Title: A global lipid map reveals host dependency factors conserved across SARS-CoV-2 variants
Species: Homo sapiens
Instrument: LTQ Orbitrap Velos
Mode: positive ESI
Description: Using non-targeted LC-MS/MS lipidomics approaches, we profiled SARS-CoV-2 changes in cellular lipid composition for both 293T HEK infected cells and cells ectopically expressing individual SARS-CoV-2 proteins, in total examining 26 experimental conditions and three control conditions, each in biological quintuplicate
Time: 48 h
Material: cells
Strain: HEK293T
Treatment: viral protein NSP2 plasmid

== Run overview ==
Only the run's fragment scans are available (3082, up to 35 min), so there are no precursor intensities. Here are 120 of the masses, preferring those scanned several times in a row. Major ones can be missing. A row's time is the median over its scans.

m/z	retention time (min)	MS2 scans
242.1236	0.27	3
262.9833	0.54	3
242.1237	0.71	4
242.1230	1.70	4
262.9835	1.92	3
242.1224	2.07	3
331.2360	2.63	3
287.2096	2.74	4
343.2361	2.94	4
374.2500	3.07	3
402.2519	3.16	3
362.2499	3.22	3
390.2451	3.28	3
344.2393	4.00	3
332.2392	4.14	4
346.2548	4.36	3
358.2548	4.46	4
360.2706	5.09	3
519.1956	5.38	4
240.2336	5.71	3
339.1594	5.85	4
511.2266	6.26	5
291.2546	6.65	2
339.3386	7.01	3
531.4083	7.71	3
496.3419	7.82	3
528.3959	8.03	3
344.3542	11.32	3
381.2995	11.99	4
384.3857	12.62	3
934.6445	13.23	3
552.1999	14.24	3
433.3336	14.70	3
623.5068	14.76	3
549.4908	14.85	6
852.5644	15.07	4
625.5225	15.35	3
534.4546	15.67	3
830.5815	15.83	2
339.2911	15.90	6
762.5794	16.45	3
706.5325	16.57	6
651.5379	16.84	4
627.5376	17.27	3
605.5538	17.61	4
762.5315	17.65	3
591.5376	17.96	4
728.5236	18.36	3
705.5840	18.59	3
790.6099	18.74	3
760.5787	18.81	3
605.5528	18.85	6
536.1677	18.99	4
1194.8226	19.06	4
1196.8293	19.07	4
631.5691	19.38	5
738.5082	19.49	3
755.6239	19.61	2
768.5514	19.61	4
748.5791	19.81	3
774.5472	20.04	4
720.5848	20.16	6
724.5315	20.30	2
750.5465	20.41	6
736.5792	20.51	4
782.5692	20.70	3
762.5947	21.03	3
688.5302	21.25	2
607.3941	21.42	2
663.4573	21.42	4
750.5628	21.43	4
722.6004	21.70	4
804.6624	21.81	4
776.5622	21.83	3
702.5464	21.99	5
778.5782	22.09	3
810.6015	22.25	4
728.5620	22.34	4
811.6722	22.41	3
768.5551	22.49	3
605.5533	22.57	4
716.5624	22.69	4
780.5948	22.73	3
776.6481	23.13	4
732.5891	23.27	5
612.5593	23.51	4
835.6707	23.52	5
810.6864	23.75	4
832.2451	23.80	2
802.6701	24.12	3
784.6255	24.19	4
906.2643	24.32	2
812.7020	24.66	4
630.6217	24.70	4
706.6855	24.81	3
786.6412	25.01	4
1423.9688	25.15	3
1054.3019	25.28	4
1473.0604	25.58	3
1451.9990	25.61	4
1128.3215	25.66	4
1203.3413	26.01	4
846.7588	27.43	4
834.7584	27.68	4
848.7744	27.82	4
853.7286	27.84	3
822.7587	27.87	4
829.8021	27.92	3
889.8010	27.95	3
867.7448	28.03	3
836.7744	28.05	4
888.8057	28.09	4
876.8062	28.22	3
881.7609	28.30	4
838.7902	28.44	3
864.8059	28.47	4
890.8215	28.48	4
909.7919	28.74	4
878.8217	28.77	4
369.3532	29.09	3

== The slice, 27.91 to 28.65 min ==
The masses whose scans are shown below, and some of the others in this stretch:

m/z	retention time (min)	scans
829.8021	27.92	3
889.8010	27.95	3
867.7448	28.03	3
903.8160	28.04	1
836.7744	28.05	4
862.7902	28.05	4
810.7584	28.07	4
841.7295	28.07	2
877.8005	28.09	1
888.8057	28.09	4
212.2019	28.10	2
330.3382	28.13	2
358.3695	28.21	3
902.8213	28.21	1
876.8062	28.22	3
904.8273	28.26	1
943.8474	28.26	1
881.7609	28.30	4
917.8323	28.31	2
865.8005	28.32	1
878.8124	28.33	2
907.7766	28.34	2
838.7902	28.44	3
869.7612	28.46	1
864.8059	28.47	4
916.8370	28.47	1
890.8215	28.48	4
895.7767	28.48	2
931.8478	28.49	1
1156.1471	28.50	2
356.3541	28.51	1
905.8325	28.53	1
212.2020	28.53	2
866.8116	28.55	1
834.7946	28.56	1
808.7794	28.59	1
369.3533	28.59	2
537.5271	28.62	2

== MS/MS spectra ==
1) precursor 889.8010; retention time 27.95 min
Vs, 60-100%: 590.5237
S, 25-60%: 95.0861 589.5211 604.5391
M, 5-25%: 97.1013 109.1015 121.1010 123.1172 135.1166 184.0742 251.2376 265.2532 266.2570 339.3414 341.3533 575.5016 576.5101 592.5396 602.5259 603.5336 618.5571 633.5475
Tentative composition C55H105N2O6+. Another ion of the same compound would help confirm this.
Annotated peaks: m/z 95.0861 C7H11+; m/z 97.1013 C7H13+; m/z 109.1015 C8H13+; m/z 121.1010 C9H13+; m/z 123.1172 C9H15+; m/z 135.1166 C10H15+; m/z 251.2376 C17H31O+; m/z 265.2532 C18H33O+; m/z 341.3533 C21H45N2O+; m/z 575.5016 C32H67N2O6+; m/z 589.5211 C38H69O4+; m/z 603.5336 C34H71N2O6+; m/z 633.5475 C40H73O5+

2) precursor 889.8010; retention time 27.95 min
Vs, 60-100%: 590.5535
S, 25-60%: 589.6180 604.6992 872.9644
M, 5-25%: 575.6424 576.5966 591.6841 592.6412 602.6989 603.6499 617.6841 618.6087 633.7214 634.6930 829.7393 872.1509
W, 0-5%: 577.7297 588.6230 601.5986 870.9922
Tentative composition C55H105N2O6+. Another ion of the same compound would help confirm this.
Annotated peaks: m/z 590.5535 C38H72NO3+; m/z 591.6841 C42H87+; m/z 592.6412 C40H82NO+

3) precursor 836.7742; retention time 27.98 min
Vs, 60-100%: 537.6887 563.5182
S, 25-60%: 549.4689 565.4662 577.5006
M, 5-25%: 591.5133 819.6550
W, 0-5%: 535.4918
Tentative composition C52H102NO6+. Some main peaks are unassigned, so the spectrum may be mixed.

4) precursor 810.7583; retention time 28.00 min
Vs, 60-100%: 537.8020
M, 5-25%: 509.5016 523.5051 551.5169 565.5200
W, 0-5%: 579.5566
Tentative composition C50H100NO6+. Some main peaks are unassigned, so the spectrum may be mixed.

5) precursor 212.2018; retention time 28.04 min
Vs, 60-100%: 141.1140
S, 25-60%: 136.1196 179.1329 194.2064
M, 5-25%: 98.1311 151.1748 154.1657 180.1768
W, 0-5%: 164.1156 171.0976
Tentative composition C13H26NO+. Some main peaks are unassigned, so the spectrum may be mixed.

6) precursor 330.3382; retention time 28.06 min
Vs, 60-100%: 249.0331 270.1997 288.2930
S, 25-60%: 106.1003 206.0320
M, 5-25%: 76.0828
Tentative composition C20H44NO2+. Some main peaks are unassigned, so the spectrum may be mixed.

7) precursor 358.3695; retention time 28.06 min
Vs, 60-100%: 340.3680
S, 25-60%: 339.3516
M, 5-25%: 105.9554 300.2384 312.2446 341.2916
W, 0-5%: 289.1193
Tentative composition C22H48NO2+.

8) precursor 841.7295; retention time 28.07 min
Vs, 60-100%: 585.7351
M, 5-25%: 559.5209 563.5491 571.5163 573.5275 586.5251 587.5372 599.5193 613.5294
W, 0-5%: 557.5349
The ion is C52H98NaO6+. A better scan would help confirm this. Some main peaks are unassigned, so the spectrum may be mixed.

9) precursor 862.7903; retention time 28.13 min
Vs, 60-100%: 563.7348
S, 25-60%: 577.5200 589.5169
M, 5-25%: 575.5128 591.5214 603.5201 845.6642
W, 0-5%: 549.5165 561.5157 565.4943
Tentative composition C54H104NO6+.

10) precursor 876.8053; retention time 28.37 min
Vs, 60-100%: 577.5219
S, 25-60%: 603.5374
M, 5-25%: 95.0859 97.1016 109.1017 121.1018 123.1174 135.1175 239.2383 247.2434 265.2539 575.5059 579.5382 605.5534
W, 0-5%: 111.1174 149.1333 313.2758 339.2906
Level 3: TG 52:2 | C55H102O6 | [M+NH4]+. Sum composition; the individual chains are not resolved.
Annotated peaks: m/z 95.0859 C7H11+; m/z 97.1016 C7H13+; m/z 109.1017 C8H13+; m/z 121.1018 C9H13+; m/z 123.1174 C9H15+; m/z 135.1175 C10H15+; m/z 149.1333 C11H17+; m/z 239.2383 C16H31O+; m/z 247.2434 C18H31+; m/z 265.2539 C18H33O+; m/z 339.2906 C21H39O3+; m/z 575.5059 C37H67O4+; m/z 577.5219 C37H69O4+; m/z 579.5382 C37H71O4+; m/z 603.5374 C39H71O4+; m/z 605.5534 C39H73O4+

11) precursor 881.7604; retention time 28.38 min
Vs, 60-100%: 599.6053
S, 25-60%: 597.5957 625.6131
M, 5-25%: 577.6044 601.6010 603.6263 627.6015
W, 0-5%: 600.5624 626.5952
Appears at about the same time as scan 10, and together they fit one molecule, C55H102O6, as [M+NH4]+ there and [M+Na]+ here. The ion is then C55H102NaO6+.

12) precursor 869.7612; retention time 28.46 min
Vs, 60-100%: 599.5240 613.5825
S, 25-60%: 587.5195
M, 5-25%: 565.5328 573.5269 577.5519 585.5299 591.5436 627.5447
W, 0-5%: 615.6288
Tentative composition C56H101O6+. A better scan would help confirm this.

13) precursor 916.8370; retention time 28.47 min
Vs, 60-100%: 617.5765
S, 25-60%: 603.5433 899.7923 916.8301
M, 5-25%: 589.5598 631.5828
Ion C58H110NO6+, likely [M+NH4]+ of C58H106O6; structure open. Class: Glycerolipids. A better scan would help confirm this.
Annotated peaks: m/z 589.5598 C39H73O3+; m/z 617.5765 C37H77O6+; m/z 916.8301 C58H110NO6+ (precursor)

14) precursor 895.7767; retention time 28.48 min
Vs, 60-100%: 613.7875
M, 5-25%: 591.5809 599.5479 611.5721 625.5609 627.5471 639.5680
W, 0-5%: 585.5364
The ion is C56H104NaO6+. A better scan would help confirm this.

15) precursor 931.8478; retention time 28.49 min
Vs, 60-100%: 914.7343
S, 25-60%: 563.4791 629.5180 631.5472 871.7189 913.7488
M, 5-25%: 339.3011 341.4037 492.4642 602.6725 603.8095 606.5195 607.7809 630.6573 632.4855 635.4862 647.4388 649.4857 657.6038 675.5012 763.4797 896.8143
Tentative composition C58H111N2O6+. Another ion of the same compound would help confirm this.

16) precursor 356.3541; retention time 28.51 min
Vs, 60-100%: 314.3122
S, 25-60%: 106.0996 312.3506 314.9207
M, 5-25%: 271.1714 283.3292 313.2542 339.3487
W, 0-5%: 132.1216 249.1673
The ion is C22H46NO2+.

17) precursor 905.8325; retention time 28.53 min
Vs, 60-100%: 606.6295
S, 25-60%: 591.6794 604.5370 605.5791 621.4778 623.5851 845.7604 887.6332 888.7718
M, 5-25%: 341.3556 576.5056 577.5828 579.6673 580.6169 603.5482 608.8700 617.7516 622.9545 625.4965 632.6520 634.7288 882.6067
Tentative composition C56H109N2O6+. Another ion of the same compound would help confirm this.

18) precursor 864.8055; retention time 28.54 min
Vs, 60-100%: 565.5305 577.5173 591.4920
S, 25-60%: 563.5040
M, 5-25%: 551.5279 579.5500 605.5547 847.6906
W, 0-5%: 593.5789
The ion is C54H106NO6+.

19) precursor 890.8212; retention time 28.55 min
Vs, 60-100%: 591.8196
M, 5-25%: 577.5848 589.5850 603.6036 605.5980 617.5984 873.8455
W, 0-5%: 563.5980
Tentative composition C56H108NO6+. A better scan would help confirm this.

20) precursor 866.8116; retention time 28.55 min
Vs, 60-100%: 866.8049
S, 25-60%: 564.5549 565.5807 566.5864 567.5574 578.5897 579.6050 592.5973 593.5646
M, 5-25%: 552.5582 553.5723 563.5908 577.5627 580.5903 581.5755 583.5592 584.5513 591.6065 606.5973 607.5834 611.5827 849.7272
Tentative composition C54H106NO6+. What was isolated is the M+2 isotope of that ion.

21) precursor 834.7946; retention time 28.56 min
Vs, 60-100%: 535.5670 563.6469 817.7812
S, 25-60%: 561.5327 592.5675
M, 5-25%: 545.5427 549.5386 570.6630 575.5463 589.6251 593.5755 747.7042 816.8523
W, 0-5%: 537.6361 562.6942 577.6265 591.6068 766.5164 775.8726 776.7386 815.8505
Tentative composition C53H104NO5+.

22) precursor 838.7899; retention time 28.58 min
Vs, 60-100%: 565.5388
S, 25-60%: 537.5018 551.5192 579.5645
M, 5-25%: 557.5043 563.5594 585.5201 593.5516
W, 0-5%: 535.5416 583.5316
Tentative composition C52H104NO6+. A better scan would help confirm this.

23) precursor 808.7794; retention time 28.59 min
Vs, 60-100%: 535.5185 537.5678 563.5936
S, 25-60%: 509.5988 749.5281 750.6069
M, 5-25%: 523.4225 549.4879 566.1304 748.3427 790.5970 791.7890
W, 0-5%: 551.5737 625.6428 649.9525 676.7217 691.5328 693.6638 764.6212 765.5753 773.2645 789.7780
Tentative composition C51H102NO5+.

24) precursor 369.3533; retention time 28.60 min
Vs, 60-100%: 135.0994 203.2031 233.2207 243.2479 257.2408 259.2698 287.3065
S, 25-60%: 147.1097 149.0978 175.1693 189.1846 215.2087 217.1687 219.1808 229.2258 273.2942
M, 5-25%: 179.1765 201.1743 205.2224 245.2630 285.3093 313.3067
The ion is C27H45+. A better scan would help confirm this. Some main peaks are unassigned, so the spectrum may be mixed.

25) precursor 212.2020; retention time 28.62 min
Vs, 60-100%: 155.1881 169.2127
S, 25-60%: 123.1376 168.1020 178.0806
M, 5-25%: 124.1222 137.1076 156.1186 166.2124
Tentative composition C13H26NO+. Some main peaks are unassigned, so the spectrum may be mixed.

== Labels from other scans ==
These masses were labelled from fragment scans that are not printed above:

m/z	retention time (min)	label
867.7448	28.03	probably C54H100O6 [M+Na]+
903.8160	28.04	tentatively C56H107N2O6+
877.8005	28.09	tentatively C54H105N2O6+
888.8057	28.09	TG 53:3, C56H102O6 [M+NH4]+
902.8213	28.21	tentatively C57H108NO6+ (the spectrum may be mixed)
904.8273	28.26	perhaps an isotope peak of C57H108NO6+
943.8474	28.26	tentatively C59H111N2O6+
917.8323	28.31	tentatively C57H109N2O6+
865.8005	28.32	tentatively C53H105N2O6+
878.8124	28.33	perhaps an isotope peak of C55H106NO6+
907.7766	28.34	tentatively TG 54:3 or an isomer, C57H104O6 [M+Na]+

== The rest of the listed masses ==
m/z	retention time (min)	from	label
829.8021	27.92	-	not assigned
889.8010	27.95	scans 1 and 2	tentatively C55H105N2O6+
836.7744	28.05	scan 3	tentatively C52H102NO6+ (the spectrum may be mixed)
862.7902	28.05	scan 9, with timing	probably [M+NH4]+ of the molecule that gives 867.7448 (C54H100O6)
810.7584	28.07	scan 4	tentatively C50H100NO6+ (the spectrum may be mixed)
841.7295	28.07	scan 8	probably C52H98NaO6+ (the spectrum may be mixed)
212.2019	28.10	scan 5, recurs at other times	tentatively C13H26NO+ (the spectrum may be mixed) (perhaps background, or a peak's tail)
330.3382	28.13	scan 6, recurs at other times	tentatively C20H44NO2+ (the spectrum may be mixed) (perhaps background, or a peak's tail)
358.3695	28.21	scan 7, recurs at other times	tentatively C22H48NO2+ (perhaps background, or a peak's tail)
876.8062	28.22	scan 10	TG 52:2, C55H102O6 [M+NH4]+
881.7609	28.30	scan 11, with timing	probably [M+Na]+ of the molecule that gives 876.8062 (TG 52:2)
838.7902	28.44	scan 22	tentatively C52H104NO6+
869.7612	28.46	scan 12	tentatively C56H101O6+
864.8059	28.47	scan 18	probably C54H106NO6+
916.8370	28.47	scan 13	probably C58H106O6 [M+NH4]+
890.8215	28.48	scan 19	tentatively C56H108NO6+
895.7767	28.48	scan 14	probably C56H104NaO6+
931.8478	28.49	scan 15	tentatively C58H111N2O6+
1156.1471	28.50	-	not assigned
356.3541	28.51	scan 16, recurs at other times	probably C22H46NO2+ (perhaps background, or a peak's tail)
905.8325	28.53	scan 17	tentatively C56H109N2O6+
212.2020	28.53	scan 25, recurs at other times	tentatively C13H26NO+ (the spectrum may be mixed) (perhaps background, or a peak's tail)
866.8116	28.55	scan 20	perhaps an isotope peak of C54H106NO6+
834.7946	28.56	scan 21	tentatively C53H104NO5+
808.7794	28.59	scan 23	tentatively C51H102NO5+
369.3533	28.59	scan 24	probably C27H45+ (the spectrum may be mixed)
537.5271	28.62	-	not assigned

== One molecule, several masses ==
- At 28.03 min, 2 masses probably come from one molecule, C54H100O6: 867.7448 [M+Na]+ and 862.7902 [M+NH4]+.
- At 28.22 min, 2 masses probably come from one molecule, TG 52:2 (C55H102O6): 876.8062 [M+NH4]+ and 881.7609 [M+Na]+.